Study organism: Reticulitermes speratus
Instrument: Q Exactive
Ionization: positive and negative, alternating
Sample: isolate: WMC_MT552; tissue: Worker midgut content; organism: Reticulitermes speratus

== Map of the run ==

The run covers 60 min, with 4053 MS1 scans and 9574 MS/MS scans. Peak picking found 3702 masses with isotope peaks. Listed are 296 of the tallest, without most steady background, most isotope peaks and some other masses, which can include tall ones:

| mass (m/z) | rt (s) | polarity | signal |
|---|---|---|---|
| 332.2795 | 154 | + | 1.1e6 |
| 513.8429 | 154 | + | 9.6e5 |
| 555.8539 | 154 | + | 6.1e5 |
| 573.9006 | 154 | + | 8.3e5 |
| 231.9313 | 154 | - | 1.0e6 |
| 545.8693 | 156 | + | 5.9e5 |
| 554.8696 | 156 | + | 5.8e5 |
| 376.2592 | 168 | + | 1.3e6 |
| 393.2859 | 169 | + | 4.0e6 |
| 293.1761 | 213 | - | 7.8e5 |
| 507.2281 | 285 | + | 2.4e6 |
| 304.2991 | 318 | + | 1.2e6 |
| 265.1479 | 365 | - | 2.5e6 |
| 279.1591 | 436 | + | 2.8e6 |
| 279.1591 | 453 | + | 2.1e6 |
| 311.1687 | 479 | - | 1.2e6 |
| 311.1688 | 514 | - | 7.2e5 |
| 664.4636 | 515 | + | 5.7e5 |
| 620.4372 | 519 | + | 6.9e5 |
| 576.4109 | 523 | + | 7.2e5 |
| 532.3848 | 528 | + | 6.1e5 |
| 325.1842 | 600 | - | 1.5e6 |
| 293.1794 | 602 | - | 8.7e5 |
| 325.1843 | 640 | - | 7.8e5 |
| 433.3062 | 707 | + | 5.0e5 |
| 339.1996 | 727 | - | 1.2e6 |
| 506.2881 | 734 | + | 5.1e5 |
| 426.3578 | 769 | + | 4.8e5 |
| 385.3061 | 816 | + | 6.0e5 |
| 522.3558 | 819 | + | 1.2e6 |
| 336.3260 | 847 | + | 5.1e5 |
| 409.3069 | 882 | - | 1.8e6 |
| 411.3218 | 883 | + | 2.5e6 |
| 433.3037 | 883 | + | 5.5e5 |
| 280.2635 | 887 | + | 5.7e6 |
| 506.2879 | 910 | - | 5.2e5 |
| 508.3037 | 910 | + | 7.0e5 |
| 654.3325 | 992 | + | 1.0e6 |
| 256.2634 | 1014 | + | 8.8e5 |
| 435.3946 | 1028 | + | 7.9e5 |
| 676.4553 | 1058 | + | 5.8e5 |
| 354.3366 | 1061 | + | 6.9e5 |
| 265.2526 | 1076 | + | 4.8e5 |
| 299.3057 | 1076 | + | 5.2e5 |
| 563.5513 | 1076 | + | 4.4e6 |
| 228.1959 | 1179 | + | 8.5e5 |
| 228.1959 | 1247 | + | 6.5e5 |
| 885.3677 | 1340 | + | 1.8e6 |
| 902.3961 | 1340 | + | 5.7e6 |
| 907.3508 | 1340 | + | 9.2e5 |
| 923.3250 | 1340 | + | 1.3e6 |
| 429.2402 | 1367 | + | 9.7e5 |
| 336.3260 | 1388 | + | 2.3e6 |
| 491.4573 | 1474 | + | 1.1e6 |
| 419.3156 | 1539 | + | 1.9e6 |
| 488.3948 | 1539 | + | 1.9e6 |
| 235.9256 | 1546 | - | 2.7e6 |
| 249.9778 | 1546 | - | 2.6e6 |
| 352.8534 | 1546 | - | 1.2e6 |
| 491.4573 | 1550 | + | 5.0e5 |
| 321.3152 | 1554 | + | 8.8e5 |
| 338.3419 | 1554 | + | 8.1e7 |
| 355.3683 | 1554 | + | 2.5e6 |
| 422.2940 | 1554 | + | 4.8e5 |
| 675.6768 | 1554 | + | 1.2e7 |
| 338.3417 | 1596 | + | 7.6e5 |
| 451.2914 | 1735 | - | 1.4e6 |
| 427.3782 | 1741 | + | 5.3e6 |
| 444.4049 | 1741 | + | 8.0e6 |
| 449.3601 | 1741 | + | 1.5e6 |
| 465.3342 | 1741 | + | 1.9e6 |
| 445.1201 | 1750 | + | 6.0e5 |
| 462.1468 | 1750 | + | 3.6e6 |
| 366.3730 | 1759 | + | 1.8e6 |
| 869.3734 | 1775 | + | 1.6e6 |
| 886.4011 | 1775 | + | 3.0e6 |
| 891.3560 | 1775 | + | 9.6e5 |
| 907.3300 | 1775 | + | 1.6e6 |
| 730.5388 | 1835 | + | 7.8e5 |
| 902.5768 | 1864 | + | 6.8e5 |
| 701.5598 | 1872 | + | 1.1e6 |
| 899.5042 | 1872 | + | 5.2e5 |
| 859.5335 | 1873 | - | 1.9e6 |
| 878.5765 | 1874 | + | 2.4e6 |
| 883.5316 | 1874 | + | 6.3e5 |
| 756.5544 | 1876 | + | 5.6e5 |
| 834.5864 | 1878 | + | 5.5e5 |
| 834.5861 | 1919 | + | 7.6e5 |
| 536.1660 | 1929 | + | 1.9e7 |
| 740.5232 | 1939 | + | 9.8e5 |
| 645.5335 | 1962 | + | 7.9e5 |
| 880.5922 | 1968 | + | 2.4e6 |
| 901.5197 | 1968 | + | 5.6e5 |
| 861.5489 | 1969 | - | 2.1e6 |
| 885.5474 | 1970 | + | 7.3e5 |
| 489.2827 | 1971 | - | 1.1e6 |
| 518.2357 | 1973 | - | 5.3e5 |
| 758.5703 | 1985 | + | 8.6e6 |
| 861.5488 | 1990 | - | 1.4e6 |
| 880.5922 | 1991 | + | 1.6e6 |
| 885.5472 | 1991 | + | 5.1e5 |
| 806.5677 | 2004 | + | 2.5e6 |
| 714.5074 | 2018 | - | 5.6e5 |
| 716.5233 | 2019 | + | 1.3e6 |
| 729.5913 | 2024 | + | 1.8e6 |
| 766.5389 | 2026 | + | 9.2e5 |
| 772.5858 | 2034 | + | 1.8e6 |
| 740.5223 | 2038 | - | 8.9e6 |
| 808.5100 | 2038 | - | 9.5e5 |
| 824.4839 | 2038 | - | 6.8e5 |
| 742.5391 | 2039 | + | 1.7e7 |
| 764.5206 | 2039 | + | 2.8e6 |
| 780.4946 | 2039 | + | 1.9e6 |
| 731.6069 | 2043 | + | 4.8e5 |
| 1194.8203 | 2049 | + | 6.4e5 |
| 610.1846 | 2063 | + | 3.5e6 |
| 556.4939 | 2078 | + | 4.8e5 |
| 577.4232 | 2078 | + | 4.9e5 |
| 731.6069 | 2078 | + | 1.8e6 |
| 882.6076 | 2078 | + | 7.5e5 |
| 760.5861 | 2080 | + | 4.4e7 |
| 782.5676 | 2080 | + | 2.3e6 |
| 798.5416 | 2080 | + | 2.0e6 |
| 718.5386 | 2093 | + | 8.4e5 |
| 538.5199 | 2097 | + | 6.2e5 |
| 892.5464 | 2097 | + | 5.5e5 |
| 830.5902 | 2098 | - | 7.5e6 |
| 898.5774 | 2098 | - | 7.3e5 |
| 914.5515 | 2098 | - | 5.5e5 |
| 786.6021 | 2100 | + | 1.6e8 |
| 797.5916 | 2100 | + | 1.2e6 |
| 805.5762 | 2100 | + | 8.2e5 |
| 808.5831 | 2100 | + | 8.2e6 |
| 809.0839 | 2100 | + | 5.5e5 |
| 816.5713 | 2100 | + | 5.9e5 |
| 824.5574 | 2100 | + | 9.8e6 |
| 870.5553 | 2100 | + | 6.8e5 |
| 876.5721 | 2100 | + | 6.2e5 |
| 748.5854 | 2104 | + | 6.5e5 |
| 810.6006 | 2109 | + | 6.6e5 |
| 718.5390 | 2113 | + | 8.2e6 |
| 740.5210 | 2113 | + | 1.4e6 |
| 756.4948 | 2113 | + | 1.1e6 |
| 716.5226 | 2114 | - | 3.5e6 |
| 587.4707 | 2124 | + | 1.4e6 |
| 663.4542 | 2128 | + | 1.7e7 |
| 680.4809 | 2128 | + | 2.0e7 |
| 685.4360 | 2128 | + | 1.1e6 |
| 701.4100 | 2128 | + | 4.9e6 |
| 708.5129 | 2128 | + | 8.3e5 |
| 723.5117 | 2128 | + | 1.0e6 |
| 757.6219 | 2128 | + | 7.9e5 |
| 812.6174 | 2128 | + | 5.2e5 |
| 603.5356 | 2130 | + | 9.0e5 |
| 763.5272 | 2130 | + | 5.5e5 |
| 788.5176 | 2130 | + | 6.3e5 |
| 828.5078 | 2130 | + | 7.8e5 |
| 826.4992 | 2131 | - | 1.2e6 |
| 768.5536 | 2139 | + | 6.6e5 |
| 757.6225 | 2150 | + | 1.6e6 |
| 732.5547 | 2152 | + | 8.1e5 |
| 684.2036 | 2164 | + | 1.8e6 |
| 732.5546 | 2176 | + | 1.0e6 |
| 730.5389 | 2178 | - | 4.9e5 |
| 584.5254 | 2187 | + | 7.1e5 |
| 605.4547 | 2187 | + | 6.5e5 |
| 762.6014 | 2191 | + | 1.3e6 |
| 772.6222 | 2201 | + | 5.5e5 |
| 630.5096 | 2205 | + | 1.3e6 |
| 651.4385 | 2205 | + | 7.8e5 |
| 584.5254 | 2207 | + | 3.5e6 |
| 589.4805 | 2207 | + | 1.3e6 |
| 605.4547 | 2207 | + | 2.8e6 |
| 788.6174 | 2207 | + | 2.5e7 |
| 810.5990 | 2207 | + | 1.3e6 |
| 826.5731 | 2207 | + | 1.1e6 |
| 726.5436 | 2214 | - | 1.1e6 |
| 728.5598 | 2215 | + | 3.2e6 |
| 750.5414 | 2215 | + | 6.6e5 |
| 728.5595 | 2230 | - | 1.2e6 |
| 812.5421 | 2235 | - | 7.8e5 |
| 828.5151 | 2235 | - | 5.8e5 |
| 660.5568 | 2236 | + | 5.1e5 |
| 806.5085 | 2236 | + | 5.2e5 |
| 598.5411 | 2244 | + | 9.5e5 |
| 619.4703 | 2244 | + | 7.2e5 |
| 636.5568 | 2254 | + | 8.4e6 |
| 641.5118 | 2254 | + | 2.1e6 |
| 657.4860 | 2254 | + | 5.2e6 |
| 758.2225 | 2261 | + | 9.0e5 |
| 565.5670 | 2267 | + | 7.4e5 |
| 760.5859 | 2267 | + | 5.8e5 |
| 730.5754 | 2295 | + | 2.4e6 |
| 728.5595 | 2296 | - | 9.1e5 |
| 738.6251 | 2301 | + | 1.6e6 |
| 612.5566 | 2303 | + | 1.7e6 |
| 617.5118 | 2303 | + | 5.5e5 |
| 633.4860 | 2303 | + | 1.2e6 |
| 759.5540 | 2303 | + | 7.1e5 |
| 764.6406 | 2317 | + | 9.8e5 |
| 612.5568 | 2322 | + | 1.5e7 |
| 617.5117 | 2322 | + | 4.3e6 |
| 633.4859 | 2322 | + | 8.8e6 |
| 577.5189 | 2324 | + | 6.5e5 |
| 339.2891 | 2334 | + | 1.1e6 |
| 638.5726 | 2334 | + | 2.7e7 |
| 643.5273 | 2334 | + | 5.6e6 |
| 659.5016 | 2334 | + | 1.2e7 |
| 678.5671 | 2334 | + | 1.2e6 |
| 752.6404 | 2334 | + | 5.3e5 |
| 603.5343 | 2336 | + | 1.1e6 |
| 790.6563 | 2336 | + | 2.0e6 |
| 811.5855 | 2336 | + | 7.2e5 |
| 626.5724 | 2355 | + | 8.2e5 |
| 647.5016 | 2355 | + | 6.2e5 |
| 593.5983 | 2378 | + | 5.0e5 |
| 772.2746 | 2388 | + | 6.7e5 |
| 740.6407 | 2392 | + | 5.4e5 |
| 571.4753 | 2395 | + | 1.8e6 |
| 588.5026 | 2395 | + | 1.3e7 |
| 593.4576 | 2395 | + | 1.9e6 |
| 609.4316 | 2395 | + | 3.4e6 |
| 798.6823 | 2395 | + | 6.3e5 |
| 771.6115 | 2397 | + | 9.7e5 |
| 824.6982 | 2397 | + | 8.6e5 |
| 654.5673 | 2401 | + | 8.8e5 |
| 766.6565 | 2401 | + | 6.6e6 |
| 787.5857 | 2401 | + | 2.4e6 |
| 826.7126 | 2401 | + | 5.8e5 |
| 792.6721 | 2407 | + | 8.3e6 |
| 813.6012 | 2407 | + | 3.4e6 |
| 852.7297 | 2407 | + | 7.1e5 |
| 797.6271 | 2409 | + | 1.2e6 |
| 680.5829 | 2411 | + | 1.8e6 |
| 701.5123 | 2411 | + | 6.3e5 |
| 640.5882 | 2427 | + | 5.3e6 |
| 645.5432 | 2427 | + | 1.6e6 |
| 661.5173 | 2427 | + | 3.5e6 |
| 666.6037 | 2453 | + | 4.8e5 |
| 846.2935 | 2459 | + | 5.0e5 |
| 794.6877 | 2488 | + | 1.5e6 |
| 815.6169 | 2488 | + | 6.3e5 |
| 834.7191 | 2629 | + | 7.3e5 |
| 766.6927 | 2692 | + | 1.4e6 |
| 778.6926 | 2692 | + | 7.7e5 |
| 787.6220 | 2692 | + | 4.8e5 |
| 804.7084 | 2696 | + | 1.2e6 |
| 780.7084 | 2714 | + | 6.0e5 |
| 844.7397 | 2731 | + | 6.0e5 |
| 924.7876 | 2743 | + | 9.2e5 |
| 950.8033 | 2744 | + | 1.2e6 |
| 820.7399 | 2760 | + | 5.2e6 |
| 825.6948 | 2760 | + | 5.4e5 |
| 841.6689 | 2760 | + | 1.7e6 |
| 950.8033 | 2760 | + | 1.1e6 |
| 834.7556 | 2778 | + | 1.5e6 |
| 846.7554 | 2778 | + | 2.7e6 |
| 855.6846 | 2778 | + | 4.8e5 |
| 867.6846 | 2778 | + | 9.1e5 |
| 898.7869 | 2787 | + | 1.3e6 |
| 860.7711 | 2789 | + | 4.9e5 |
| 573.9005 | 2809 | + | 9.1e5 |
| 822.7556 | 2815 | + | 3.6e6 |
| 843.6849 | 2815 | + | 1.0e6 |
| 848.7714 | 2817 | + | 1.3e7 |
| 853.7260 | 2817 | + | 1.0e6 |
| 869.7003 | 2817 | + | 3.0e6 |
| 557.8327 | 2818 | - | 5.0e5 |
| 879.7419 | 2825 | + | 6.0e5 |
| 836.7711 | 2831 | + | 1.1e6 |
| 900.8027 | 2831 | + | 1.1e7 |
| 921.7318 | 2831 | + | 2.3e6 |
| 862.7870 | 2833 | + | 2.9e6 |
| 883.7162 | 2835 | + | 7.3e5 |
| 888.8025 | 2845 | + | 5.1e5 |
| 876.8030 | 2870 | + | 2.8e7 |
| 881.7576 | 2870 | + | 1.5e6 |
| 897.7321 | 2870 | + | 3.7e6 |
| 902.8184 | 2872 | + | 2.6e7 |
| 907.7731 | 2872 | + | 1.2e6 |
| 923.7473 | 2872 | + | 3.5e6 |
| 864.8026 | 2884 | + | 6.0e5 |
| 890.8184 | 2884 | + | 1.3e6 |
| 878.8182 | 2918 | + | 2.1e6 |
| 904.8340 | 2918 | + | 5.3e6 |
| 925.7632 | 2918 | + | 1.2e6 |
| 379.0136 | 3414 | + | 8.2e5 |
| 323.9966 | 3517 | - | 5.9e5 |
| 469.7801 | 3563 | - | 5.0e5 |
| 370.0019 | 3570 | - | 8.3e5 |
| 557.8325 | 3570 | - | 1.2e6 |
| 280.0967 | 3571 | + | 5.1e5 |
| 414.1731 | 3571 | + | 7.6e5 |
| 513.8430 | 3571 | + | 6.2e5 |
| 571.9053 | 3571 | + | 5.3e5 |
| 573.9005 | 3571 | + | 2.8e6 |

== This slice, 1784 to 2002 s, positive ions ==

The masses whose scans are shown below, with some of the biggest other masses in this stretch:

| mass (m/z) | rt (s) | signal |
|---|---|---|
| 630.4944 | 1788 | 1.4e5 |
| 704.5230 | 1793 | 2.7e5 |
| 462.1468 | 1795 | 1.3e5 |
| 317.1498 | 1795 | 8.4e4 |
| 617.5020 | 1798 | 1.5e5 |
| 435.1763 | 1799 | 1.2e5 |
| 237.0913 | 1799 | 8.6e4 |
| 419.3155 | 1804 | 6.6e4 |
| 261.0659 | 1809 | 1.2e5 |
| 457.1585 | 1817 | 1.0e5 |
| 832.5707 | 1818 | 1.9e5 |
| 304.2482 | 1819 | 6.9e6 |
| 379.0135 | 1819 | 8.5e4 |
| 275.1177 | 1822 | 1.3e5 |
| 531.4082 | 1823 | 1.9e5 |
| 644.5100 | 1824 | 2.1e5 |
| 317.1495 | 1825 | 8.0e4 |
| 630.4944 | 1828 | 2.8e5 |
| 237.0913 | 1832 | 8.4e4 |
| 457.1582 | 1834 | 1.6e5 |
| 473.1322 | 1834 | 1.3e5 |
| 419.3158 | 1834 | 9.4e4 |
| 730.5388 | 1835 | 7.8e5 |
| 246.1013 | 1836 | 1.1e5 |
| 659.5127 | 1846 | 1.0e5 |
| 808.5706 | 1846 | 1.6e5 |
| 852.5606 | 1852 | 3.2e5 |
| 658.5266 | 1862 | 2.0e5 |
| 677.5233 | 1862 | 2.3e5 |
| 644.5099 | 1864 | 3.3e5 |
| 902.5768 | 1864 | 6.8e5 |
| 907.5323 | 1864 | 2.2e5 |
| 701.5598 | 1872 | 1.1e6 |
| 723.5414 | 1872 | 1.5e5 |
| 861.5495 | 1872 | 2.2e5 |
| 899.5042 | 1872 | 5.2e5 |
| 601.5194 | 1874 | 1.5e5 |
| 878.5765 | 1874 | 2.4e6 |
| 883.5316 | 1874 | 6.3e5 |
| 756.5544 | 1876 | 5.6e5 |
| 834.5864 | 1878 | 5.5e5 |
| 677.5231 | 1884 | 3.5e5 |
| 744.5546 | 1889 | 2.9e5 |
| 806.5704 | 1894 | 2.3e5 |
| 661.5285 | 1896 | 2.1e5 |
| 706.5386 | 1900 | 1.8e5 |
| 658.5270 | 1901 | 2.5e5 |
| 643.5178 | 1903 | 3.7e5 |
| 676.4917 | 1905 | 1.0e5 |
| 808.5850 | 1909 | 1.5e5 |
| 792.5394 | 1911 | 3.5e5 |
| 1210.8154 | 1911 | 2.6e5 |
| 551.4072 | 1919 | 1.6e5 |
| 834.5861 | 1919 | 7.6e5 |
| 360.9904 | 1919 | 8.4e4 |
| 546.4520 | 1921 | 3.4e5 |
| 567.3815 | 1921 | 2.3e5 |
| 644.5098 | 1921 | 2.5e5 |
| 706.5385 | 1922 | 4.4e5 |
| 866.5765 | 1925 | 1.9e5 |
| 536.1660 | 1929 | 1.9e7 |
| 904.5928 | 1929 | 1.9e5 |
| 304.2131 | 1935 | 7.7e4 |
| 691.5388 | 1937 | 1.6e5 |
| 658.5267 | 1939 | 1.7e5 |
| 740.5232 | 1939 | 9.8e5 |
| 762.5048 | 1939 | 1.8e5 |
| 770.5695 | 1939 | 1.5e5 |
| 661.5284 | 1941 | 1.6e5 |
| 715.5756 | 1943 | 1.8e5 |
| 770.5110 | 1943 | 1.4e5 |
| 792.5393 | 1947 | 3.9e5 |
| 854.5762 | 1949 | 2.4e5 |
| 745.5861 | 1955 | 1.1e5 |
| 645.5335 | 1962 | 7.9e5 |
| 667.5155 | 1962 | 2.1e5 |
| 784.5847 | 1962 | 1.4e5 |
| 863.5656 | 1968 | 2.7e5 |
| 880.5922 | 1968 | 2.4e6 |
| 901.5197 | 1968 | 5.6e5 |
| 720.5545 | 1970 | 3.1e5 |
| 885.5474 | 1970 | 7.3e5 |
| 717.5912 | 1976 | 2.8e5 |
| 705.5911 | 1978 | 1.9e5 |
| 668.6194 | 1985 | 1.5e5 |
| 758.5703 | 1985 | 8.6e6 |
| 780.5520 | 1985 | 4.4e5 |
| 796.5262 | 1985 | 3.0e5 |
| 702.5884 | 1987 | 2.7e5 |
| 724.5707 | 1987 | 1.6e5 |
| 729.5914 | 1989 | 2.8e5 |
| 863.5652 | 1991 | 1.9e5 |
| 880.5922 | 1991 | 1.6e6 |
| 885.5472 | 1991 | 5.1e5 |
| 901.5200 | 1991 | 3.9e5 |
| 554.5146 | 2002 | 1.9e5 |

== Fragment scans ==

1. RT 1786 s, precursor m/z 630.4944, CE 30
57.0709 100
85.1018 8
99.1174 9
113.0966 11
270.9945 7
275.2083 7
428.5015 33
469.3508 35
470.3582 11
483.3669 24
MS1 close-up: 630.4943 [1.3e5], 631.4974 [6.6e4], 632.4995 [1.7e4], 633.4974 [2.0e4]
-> Tentatively [2,2-bis(heptanoyloxymethyl)-3-octanoyloxypropyl] octanoate, CCCCCCCC(=O)OCC(COC(=O)CCCCCC)(COC(=O)CCCCCC)COC(=O)CCCCCCC (C35H64O8, [M+NH4]+). This scan alone may not settle the call.
Ranked candidates for C35H64O8 [M+NH4]+: [2,2-bis(heptanoyloxymethyl)-3-octanoyloxypropyl] octanoate, CCCCCCCC(=O)OCC(COC(=O)CCCCCC)(COC(=O)CCCCCC)COC(=O)CCCCCCC 0.52; other 0.48
Assigned peaks: 113.0966 = C7H13O+; 99.1174 = C7H15+; 85.1018 = C6H13+; 57.0709 = C4H9+

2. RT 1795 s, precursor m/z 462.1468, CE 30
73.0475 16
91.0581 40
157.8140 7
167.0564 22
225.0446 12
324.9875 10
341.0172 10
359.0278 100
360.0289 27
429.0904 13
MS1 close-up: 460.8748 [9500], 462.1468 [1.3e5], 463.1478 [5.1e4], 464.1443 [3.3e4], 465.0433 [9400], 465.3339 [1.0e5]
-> Reads as siloxane background ion.

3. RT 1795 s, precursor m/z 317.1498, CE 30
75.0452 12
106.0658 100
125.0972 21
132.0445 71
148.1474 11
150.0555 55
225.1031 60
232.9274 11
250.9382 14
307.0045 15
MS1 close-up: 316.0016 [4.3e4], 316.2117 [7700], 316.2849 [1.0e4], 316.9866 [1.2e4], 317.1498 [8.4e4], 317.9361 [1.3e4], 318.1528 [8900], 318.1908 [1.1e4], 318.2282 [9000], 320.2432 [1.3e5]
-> Likely formula C17H20N2O4 ([M+H]+, ion C17H21N2O4+).
Ranked candidates for C17H20N2O4 [M+H]+: Nc1ccc(Cc2ccc(NC(=O)OCC(O)CO)cc2)cc1 (in silico) 0.18; other 0.82
Assigned peaks: 225.1031 = C14H13N2O+; 150.0555 = C8H8NO2+; 132.0445 = C8H6NO+; 125.0972 = C8H13O+; 106.0658 = C7H8N+; 75.0452 = C3H7O2+

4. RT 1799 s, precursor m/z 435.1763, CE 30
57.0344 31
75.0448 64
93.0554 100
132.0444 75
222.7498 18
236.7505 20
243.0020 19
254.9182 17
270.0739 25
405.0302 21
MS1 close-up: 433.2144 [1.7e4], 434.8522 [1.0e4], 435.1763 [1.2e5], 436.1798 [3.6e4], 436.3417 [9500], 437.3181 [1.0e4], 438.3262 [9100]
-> Ion formula probably C21H27N2O8+. Another ion of the same compound would help confirm this.
Assigned peaks: 270.0739 = C12H14O7+•; 243.0020 = C8H5NO8+•; 132.0444 = C8H6NO+; 93.0554 = C3H9O3+; 75.0448 = C3H7O2+; 57.0344 = C3H5O+

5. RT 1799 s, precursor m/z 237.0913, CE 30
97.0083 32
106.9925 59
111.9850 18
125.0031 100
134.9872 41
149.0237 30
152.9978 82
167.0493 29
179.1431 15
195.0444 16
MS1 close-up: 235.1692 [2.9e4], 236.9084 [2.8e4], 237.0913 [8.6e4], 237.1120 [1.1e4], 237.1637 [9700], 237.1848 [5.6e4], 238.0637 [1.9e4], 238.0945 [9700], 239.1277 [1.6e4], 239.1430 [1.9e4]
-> Unassigned. The spectrum may be mixed.

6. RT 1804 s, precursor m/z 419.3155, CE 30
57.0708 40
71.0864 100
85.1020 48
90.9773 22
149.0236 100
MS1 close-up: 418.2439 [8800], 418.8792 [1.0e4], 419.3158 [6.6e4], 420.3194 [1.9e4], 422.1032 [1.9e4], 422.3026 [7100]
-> Likely formula C26H42O4 ([M+H]+, ion C26H43O4+). Class: Benzene and substituted derivatives.
Assigned peaks: 149.0236 = C8H5O3+; 85.1020 = C6H13+; 71.0864 = C5H11+; 57.0708 = C4H9+

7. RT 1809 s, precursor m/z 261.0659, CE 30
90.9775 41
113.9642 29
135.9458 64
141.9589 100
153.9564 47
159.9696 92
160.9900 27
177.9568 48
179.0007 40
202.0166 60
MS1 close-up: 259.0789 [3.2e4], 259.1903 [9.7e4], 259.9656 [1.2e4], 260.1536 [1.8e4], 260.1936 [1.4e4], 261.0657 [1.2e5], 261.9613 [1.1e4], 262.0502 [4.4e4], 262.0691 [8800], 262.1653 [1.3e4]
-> Probably not a sample metabolite as such: iron adduct ion, FeC9H19NO4+.

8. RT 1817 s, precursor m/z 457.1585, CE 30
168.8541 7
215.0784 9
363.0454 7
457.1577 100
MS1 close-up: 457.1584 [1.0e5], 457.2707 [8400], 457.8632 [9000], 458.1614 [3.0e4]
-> Ion formula probably C21H26N2NaO8+. Another ion of the same compound would help confirm this.

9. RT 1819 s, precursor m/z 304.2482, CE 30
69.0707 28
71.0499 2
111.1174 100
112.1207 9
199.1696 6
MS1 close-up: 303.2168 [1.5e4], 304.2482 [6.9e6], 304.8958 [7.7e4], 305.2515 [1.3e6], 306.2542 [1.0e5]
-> Likely 2,2,4-Trimethyl-1,3-pentadienol diisobutyrate, CC(C)C(=O)OCC(C)(C)C(OC(=O)C(C)C)C(C)C (C16H30O4, [M+NH4]+). Class: Carboxylic acids and derivatives.
Ranked candidates for C16H30O4 [M+NH4]+: 2,2,4-Trimethyl-1,3-pentadienol diisobutyrate, CC(C)C(=O)OCC(C)(C)C(OC(=O)C(C)C)C(C)C 0.87; (3-butanoyloxy-2,2,4-trimethylpentyl) butanoate, CCCC(=O)OCC(C)(C)C(OC(=O)CCC)C(C)C 0.04; other 0.09
Assigned peaks: 199.1696 = C12H23O2+; 111.1174 = C8H15+; 69.0707 = C5H9+

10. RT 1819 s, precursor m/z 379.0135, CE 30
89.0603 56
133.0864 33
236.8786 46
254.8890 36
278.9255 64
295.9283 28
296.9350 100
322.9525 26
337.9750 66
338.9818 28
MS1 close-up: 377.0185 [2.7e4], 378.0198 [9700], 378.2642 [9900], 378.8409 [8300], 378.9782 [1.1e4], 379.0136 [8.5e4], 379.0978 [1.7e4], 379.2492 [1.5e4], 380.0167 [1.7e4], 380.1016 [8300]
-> Reads as inorganic or metal-containing ion.

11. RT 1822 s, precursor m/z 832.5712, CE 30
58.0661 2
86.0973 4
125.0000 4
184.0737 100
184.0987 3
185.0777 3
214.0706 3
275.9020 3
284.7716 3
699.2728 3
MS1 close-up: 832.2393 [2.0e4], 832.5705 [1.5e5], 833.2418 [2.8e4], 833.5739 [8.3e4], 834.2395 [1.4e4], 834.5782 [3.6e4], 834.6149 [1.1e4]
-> Ion formula probably C44H83NO11P+. Class: Glycerophospholipids.
Ranked candidates for C44H82NO11P [M+H]+: p-isopgf2-pc, CCCCCCCCCCCCCCCC(=O)OCC(COP(=O)([O-])OCC[N+](C)(C)C)OC(=O)CCCC=CCC1C(O)CC(O)C1C=CC(O)CCCCC 0.10; CCCCCCCCCCCCCCCC(=O)OC(COC(=O)CCCCCCC1C(O)CC(=O)C1C=CC(O)CCCCC)COP(=O)([O-])OCC[N+](C)(C)C 0.03; other 0.87
Assigned peaks: 184.0737 = C5H15NO4P+; 125.0000 = C2H6O4P+; 86.0973 = C5H12N+

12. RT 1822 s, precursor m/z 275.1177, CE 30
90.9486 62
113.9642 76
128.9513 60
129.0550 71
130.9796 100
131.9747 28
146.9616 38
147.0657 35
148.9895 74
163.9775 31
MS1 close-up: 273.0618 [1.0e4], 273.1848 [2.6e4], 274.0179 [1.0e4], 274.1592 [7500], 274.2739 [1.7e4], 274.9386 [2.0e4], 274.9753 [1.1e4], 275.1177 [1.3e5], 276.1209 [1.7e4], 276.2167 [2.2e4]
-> Probably not a sample metabolite as such: iron adduct ion, FeC11H25NO3+.

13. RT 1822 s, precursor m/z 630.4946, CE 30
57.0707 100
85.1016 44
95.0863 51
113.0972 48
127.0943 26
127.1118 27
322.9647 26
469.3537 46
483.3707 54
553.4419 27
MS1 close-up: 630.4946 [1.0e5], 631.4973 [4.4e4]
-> No confident match or formula.

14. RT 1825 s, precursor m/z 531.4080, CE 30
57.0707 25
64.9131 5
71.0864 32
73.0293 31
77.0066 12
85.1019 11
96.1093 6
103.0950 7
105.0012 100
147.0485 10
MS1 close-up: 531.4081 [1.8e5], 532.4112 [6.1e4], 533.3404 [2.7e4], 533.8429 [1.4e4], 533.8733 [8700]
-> Likely CCCCCCCCCCCCOC(=O)CCSCCC(=O)OCCCCCCC(O)CCCCC or a close isomer (C30H58O5S, [M+H]+). Class: Carboxylic acids and derivatives.
Assigned peaks: 147.0485 = C6H11O2S+; 105.0012 = C3H5O2S+; 85.1019 = C6H13+; 77.0066 = C2H5OS+; 73.0293 = C3H5O2+; 71.0864 = C5H11+; 57.0707 = C4H9+

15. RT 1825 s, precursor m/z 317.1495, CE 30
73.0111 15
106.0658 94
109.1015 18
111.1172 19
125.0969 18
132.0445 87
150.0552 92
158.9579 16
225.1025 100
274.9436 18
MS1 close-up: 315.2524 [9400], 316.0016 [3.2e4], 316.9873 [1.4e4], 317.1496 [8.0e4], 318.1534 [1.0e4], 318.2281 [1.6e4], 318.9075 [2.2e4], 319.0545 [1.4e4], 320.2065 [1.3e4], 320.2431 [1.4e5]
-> Ion formula probably C17H21N2O4+.
Ranked candidates for C17H20N2O4 [M+H]+: Nc1ccc(Cc2ccc(NC(=O)OCC(O)CO)cc2)cc1 (in silico) 0.18; other 0.82
Assigned peaks: 225.1025 = C14H13N2O+; 150.0552 = C8H8NO2+; 132.0445 = C8H6NO+; 125.0969 = C8H13O+; 111.1172 = C8H15+; 109.1015 = C8H13+; 106.0658 = C7H8N+

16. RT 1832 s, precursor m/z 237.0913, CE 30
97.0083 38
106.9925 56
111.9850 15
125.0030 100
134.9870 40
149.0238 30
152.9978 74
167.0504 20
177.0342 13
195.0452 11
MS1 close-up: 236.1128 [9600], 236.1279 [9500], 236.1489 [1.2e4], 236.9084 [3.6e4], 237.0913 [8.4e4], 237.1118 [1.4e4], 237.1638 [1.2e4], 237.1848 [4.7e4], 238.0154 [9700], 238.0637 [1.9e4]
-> Unknown. The spectrum may be mixed.

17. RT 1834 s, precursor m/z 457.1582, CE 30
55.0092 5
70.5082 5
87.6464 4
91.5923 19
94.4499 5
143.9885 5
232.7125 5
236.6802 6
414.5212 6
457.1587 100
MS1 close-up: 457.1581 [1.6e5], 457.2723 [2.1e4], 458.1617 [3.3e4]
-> Ion formula C21H26N2NaO8+; adduct and structure open. Another ion of the same compound would help confirm this.

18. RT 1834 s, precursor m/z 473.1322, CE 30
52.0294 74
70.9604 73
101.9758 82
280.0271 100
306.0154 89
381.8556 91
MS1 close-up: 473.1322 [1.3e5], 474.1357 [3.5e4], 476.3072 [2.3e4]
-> Ion formula C21H26KN2O8+; adduct and structure open. Another ion of the same compound would help confirm this.

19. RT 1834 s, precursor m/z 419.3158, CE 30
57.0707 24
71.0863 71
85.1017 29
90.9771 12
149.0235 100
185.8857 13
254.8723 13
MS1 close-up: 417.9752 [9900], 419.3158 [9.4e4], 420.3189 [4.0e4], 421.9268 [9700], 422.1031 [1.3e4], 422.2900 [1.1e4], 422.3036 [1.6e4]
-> Likely formula C26H42O4 ([M+H]+, ion C26H43O4+). Class: Benzene and substituted derivatives.
Assigned peaks: 149.0235 = C8H5O3+; 85.1017 = C6H13+; 71.0863 = C5H11+; 57.0707 = C4H9+

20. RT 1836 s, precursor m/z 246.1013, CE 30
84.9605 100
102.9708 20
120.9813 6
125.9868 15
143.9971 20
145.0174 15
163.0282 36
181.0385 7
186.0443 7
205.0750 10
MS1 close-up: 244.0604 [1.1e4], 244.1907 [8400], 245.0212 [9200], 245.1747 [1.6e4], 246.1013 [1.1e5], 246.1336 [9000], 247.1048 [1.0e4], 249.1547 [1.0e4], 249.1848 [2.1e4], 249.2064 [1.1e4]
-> Probably not a sample metabolite as such: calcium adduct ion, CaC9H20NO4+.

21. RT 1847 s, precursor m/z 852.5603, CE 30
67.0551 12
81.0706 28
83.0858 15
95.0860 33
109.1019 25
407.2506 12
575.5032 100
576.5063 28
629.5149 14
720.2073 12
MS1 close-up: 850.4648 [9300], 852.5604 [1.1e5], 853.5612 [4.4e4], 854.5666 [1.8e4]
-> phosphatidylinositol; PI 34:2; C43H79O13P; [M+NH4]+.
Assigned peaks: 629.5149 = C40H69O5+; 109.1019 = C8H13+; 95.0860 = C7H11+; 83.0858 = C6H11+; 81.0706 = C6H9+; 67.0551 = C5H7+

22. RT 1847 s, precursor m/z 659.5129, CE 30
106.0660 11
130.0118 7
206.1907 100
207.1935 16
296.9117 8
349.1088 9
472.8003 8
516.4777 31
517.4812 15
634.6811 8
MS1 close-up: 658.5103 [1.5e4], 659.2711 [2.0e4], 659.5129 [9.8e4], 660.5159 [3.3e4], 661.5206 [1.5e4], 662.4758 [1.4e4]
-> Likely formula C36H71N2O6P ([M+H]+, ion C36H72N2O6P+).
Assigned peaks: 516.4777 = C34H62NO2+; 206.1907 = C14H24N+; 106.0660 = C7H8N+

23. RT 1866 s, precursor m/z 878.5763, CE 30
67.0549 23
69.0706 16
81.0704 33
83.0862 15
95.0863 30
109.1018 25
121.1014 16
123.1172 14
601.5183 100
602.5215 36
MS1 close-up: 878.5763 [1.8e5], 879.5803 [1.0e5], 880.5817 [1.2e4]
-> Lipid: PI 36:3 (C45H81O13P, [M+NH4]+). Sum composition; the individual chains are not resolved.
Assigned peaks: 123.1172 = C9H15+; 121.1014 = C9H13+; 109.1018 = C8H13+; 95.0863 = C7H11+; 83.0862 = C6H11+; 81.0704 = C6H9+; 69.0706 = C5H9+; 67.0549 = C5H7+

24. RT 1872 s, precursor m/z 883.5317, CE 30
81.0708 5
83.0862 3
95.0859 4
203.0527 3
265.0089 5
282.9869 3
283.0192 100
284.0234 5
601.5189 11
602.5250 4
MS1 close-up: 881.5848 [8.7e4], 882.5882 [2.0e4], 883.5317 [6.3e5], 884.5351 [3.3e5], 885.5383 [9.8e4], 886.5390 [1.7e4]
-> Comes out with scan 23, and together they fit one molecule, C45H81O13P, as [M+NH4]+ there and [M+Na]+ here. Lipid PI 36:3 (C45H81O13P, [M+Na]+); chains and positions are not fixed.
Assigned peaks: 601.5189 = C37H70NaO4+; 283.0192 = C6H13NaO9P+; 265.0089 = C6H11NaO8P+; 95.0859 = C7H11+; 81.0708 = C6H9+

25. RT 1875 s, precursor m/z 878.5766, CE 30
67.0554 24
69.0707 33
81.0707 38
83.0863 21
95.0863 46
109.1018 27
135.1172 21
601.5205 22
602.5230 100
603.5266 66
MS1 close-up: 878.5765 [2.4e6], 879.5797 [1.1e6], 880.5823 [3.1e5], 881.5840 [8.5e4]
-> Ion formula probably C45H85NO13P+. This scan alone may not settle the call.
Assigned peaks: 601.5205 = C39H69O4+; 135.1172 = C10H15+; 109.1018 = C8H13+; 95.0863 = C7H11+; 83.0863 = C6H11+; 81.0707 = C6H9+; 69.0707 = C5H9+; 67.0554 = C5H7+

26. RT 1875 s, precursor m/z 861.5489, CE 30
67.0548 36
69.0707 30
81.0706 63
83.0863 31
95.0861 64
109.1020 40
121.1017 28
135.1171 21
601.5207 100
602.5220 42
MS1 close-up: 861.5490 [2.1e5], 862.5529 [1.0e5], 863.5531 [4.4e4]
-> Elutes with scan 23, and together they fit one molecule, C45H81O13P, as [M+NH4]+ there and [M+H]+ here. So this ion is probably C45H82O13P+.
Assigned peaks: 601.5207 = C39H69O4+; 135.1171 = C10H15+; 121.1017 = C9H13+; 109.1020 = C8H13+; 95.0861 = C7H11+; 83.0863 = C6H11+; 81.0706 = C6H9+; 69.0707 = C5H9+; 67.0548 = C5H7+

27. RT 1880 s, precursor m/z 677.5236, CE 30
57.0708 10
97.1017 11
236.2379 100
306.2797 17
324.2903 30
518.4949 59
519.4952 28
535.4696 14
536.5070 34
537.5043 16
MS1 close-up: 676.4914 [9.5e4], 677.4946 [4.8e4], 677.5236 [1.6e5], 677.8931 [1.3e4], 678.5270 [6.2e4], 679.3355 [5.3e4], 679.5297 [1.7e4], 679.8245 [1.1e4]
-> Likely formula C36H73N2O7P ([M+H]+, ion C36H74N2O7P+). Class: Organic phosphoric acids and derivatives.
Assigned peaks: 518.4949 = C34H64NO2+; 324.2903 = C20H38NO2+; 306.2797 = C20H36NO+; 236.2379 = C16H30N+; 97.1017 = C7H13+; 57.0708 = C4H9+

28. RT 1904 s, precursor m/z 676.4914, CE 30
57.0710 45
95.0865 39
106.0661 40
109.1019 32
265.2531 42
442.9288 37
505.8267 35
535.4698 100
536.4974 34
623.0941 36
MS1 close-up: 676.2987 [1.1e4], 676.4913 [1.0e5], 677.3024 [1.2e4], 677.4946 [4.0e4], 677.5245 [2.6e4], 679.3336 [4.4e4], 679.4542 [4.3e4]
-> Ion formula probably C36H71NO8P+.

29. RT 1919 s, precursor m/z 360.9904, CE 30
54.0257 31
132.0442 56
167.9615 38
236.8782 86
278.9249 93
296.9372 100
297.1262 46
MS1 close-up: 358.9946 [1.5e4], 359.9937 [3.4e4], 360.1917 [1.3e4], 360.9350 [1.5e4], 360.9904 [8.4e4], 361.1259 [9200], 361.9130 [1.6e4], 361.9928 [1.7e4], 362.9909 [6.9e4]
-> Reads as inorganic or metal-containing ion.

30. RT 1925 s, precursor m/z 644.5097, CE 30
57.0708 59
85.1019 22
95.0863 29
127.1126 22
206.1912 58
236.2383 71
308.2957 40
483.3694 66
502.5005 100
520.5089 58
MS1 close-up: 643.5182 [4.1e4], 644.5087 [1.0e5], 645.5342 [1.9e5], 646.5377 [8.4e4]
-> Ion formula probably C36H70NO8+.
Assigned peaks: 520.5089 = C34H66NO2+; 502.5005 = C34H64NO+; 483.3694 = C28H51O6+; 308.2957 = C20H38NO+; 236.2383 = C16H30N+; 206.1912 = C14H24N+; 127.1126 = C8H15O+; 95.0863 = C7H11+; 85.1019 = C6H13+; 57.0708 = C4H9+

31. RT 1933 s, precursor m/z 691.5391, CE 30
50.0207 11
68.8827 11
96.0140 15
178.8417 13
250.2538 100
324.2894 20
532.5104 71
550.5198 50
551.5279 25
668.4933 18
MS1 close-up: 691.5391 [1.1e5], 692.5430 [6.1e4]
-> Likely the lipid PE-Cer 35:1;O3 (C37H75N2O7P, [M+H]+).
Assigned peaks: 550.5198 = C35H68NO3+; 532.5104 = C35H66NO2+; 250.2538 = C17H32N+

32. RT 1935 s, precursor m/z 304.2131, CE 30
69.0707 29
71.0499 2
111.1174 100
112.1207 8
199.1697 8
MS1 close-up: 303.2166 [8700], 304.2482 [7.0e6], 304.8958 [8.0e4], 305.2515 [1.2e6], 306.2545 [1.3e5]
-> No annotation. The spectrum may be mixed.

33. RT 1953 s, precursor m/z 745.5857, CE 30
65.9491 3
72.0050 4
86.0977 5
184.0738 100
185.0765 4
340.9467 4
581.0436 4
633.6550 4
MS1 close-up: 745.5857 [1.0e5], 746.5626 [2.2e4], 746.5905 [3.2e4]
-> Likely formula C41H81N2O7P ([M+H]+, ion C41H82N2O7P+).
Assigned peaks: 184.0738 = C5H15NO4P+

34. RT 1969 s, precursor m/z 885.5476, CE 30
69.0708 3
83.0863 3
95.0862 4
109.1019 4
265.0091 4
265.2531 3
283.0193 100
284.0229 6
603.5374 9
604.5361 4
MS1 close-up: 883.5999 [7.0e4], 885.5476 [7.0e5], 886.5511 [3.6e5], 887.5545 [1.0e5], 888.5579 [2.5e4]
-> Likely the lipid PI 36:2 (C45H83O13P, [M+Na]+). Another ion of the same compound would help confirm this.
Assigned peaks: 603.5374 = C39H71O4+; 283.0193 = C6H13NaO9P+

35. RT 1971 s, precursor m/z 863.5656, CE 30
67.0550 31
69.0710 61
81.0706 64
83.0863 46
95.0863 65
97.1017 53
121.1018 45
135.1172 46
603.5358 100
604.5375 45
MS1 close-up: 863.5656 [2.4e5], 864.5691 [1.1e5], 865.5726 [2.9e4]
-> Elutes with scan 34, and together they fit one molecule, C45H83O13P, as [M+Na]+ there and [M+H]+ here. The ion is then C45H84O13P+.
Assigned peaks: 603.5358 = C39H71O4+; 135.1172 = C10H15+; 121.1018 = C9H13+; 97.1017 = C7H13+; 95.0863 = C7H11+; 83.0863 = C6H11+; 81.0706 = C6H9+; 69.0710 = C5H9+; 67.0550 = C5H7+

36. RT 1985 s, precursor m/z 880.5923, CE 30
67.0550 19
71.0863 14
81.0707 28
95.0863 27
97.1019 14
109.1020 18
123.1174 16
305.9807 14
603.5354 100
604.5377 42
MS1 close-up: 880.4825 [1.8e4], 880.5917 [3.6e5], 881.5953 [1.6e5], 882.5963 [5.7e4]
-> Lipid: PI 36:2 (C45H83O13P, [M+NH4]+). Sum composition; the individual chains are not resolved.
Assigned peaks: 603.5354 = C39H71O4+; 123.1174 = C9H15+; 109.1020 = C8H13+; 97.1019 = C7H13+; 95.0863 = C7H11+; 81.0707 = C6H9+; 71.0863 = C5H11+; 67.0550 = C5H7+

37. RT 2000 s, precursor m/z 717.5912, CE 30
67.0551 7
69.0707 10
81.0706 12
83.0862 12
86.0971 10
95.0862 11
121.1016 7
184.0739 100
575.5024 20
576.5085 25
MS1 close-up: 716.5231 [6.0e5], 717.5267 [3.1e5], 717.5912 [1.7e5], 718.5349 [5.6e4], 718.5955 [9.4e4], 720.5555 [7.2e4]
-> Likely the lipid SM 35:1;O2 (C40H81N2O6P, [M+H]+). The spectrum may be mixed.
Assigned peaks: 184.0739 = C5H15NO4P+; 121.1016 = C9H13+; 95.0862 = C7H11+; 86.0971 = C5H12N+; 83.0862 = C6H11+; 81.0706 = C6H9+; 69.0707 = C5H9+; 67.0551 = C5H7+

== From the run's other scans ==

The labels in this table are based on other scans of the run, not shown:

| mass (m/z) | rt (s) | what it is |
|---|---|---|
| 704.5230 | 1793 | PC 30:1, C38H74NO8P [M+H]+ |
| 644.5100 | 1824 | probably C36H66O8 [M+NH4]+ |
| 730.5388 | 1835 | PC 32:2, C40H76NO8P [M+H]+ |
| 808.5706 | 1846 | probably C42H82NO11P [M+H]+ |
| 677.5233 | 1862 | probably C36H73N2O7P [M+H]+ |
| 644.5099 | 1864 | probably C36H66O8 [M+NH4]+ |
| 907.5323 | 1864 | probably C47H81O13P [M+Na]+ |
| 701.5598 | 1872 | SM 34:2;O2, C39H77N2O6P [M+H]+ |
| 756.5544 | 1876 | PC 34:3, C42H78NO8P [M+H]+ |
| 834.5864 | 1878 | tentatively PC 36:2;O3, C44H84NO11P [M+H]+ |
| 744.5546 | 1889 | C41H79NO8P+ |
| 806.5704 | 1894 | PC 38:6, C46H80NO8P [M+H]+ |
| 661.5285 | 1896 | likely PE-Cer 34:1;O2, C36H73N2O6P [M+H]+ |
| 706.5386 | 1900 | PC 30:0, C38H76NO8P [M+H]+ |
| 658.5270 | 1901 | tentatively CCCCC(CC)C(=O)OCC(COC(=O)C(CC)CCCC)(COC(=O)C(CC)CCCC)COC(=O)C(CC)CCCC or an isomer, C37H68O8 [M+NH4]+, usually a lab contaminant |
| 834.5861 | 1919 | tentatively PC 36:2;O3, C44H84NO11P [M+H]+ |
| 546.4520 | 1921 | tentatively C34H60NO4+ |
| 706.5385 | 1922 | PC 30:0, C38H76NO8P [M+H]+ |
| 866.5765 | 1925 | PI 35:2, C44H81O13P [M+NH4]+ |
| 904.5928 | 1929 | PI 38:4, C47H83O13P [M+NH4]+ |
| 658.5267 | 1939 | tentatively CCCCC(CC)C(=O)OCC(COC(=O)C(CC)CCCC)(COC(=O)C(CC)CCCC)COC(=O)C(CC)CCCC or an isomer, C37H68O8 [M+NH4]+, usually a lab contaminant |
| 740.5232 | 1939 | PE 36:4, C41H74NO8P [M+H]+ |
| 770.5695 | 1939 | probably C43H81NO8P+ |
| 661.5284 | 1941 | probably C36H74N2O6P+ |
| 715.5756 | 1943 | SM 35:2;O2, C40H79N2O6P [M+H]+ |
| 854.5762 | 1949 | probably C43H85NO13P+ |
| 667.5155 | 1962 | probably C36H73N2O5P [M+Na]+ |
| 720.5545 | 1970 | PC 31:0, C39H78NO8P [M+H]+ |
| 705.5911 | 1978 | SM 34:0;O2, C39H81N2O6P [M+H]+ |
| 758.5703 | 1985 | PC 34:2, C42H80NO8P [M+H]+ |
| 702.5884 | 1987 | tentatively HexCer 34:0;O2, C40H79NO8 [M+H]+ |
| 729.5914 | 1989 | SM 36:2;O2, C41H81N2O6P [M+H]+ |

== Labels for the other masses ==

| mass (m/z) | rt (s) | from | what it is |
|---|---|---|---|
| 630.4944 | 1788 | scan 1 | tentatively [2,2-bis(heptanoyloxymethyl)-3-octanoyloxypropyl] octanoate, C35H64O8 [M+NH4]+ |
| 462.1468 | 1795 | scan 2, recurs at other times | probably a siloxane background ion (perhaps background, or a peak's tail) |
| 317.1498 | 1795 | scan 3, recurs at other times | probably C17H20N2O4 [M+H]+ (perhaps background, or a peak's tail) |
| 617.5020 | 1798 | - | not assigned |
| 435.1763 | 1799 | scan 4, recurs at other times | tentatively C21H27N2O8+ (perhaps background, or a peak's tail) |
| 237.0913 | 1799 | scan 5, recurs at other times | not assigned (perhaps background, or a peak's tail) |
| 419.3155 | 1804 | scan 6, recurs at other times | probably C26H42O4 [M+H]+ (perhaps background, or a peak's tail) |
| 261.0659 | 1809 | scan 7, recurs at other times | probably an iron adduct ion (perhaps background, or a peak's tail) |
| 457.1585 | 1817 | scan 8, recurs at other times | tentatively C21H26N2NaO8+ (perhaps background, or a peak's tail) |
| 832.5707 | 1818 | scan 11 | tentatively C44H83NO11P+ |
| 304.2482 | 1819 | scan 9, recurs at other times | likely 2,2,4-Trimethyl-1,3-pentadienol diisobutyrate, C16H30O4 [M+NH4]+, usually a lab contaminant (perhaps background, or a peak's tail) |
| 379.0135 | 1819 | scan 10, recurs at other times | probably an inorganic or metal-containing ion (perhaps background, or a peak's tail) |
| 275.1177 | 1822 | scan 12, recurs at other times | probably an iron adduct ion (perhaps background, or a peak's tail) |
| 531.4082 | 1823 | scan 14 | likely CCCCCCCCCCCCOC(=O)CCSCCC(=O)OCCCCCCC(O)CCCCC or an isomer, C30H58O5S [M+H]+, usually a lab contaminant |
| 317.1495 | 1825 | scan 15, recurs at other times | tentatively C17H21N2O4+ (perhaps background, or a peak's tail) |
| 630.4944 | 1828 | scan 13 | not assigned |
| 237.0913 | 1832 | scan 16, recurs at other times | not assigned (perhaps background, or a peak's tail) |
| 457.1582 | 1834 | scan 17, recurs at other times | probably C21H26N2NaO8+ (perhaps background, or a peak's tail) |
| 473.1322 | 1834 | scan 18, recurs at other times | probably C21H26KN2O8+ (perhaps background, or a peak's tail) |
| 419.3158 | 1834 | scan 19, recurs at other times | probably C26H42O4 [M+H]+ (perhaps background, or a peak's tail) |
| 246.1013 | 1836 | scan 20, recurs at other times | probably a calcium adduct ion (perhaps background, or a peak's tail) |
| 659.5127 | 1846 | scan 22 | probably C36H71N2O6P [M+H]+ |
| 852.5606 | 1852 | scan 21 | PI 34:2, C43H79O13P [M+NH4]+ |
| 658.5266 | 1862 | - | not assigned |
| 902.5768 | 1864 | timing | probably [M+NH4]+ of the molecule that gives 907.5323 (C47H81O13P) |
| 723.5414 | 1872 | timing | probably [M+Na]+ of the molecule that gives 701.5598 (SM 34:2;O2) |
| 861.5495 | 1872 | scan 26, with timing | probably [M+H]+ of the molecule that gives 878.5765 (PI 36:3) |
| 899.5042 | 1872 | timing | probably [M+K]+ of the molecule that gives 878.5765 (PI 36:3) |
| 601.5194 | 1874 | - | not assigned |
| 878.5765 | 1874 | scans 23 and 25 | PI 36:3, C45H81O13P [M+NH4]+ |
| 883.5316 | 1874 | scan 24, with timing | probably [M+Na]+ of the molecule that gives 878.5765 (PI 36:3) |
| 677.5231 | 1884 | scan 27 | probably C36H73N2O7P [M+H]+ |
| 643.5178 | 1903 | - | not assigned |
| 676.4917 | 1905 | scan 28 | tentatively C36H71NO8P+ |
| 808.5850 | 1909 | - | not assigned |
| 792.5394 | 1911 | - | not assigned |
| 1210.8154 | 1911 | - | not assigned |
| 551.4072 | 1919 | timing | probably [M+Na]+ of the molecule that gives 546.4520 (tentatively C34H56O4) |
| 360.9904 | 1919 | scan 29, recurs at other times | probably an inorganic or metal-containing ion (perhaps background, or a peak's tail) |
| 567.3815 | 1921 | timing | probably [M+K]+ of the molecule that gives 546.4520 (tentatively C34H56O4) |
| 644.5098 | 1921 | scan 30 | tentatively C36H70NO8+ |
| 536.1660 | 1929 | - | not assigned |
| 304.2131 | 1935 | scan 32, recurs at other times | not assigned (perhaps background, or a peak's tail) |
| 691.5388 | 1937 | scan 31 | likely PE-Cer 35:1;O3, C37H75N2O7P [M+H]+ |
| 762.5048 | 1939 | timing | probably [M+Na]+ of the molecule that gives 740.5232 (PE 36:4) |
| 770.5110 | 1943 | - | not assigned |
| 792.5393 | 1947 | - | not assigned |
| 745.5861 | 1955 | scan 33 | probably C41H81N2O7P [M+H]+ |
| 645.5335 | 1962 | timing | probably [M+H]+ of the molecule that gives 667.5155 (C36H73N2O5P) |
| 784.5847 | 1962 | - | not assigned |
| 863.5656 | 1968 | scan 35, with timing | probably [M+H]+ of the molecule that gives 885.5474 (likely PI 36:2) |
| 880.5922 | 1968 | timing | probably [M+NH4]+ of the molecule that gives 885.5474 (likely PI 36:2) |
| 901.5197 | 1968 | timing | probably [M+K]+ of the molecule that gives 885.5474 (likely PI 36:2) |
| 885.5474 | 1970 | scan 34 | likely PI 36:2, C45H83O13P [M+Na]+ |
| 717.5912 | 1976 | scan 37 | likely SM 35:1;O2, C40H81N2O6P [M+H]+ (the spectrum may be mixed) |
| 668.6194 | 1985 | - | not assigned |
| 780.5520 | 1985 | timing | probably [M+Na]+ of the molecule that gives 758.5703 (PC 34:2) |
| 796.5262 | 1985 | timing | probably [M+K]+ of the molecule that gives 758.5703 (PC 34:2) |
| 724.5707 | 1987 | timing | probably [M+Na]+ of the molecule that gives 702.5884 (tentatively HexCer 34:0;O2) |
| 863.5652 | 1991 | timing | probably [M+H]+ of the molecule that gives 880.5922 (PI 36:2) |
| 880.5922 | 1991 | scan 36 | PI 36:2, C45H83O13P [M+NH4]+ |
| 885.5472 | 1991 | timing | probably [M+Na]+ of the molecule that gives 880.5922 (PI 36:2) |
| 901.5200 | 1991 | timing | probably [M+K]+ of the molecule that gives 880.5922 (PI 36:2) |
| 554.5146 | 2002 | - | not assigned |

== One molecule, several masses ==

- At 1864 s, 2 masses probably come from one molecule, C47H81O13P: 907.5323 [M+Na]+ and 902.5768 [M+NH4]+.
- At 1872 s, 2 masses probably come from one molecule, SM 34:2;O2 (C39H77N2O6P): 701.5598 [M+H]+ and 723.5414 [M+Na]+.
- At 1874 s, 4 masses probably come from one molecule, PI 36:3 (C45H81O13P): 878.5765 [M+NH4]+, 861.5495 [M+H]+, 883.5316 [M+Na]+ and 899.5042 [M+K]+.
- At 1921 s, 3 masses probably come from one molecule, C34H56O4: 546.4520 [M+NH4]+, 551.4072 [M+Na]+ and 567.3815 [M+K]+.
- At 1939 s, 2 masses probably come from one molecule, PE 36:4 (C41H74NO8P): 740.5232 [M+H]+ and 762.5048 [M+Na]+.
- At 1962 s, 2 masses probably come from one molecule, C36H73N2O5P: 667.5155 [M+Na]+ and 645.5335 [M+H]+.
- At 1970 s, 4 masses probably come from one molecule, likely PI 36:2 (C45H83O13P): 885.5474 [M+Na]+, 863.5656 [M+H]+, 880.5922 [M+NH4]+ and 901.5197 [M+K]+.
- At 1985 s, 3 masses probably come from one molecule, PC 34:2 (C42H80NO8P): 758.5703 [M+H]+, 780.5520 [M+Na]+ and 796.5262 [M+K]+.
- At 1987 s, 2 masses probably come from one molecule, tentatively HexCer 34:0;O2 (C40H79NO8): 702.5884 [M+H]+ and 724.5707 [M+Na]+.
- At 1991 s, 4 masses probably come from one molecule, PI 36:2 (C45H83O13P): 880.5922 [M+NH4]+, 863.5652 [M+H]+, 885.5472 [M+Na]+ and 901.5200 [M+K]+.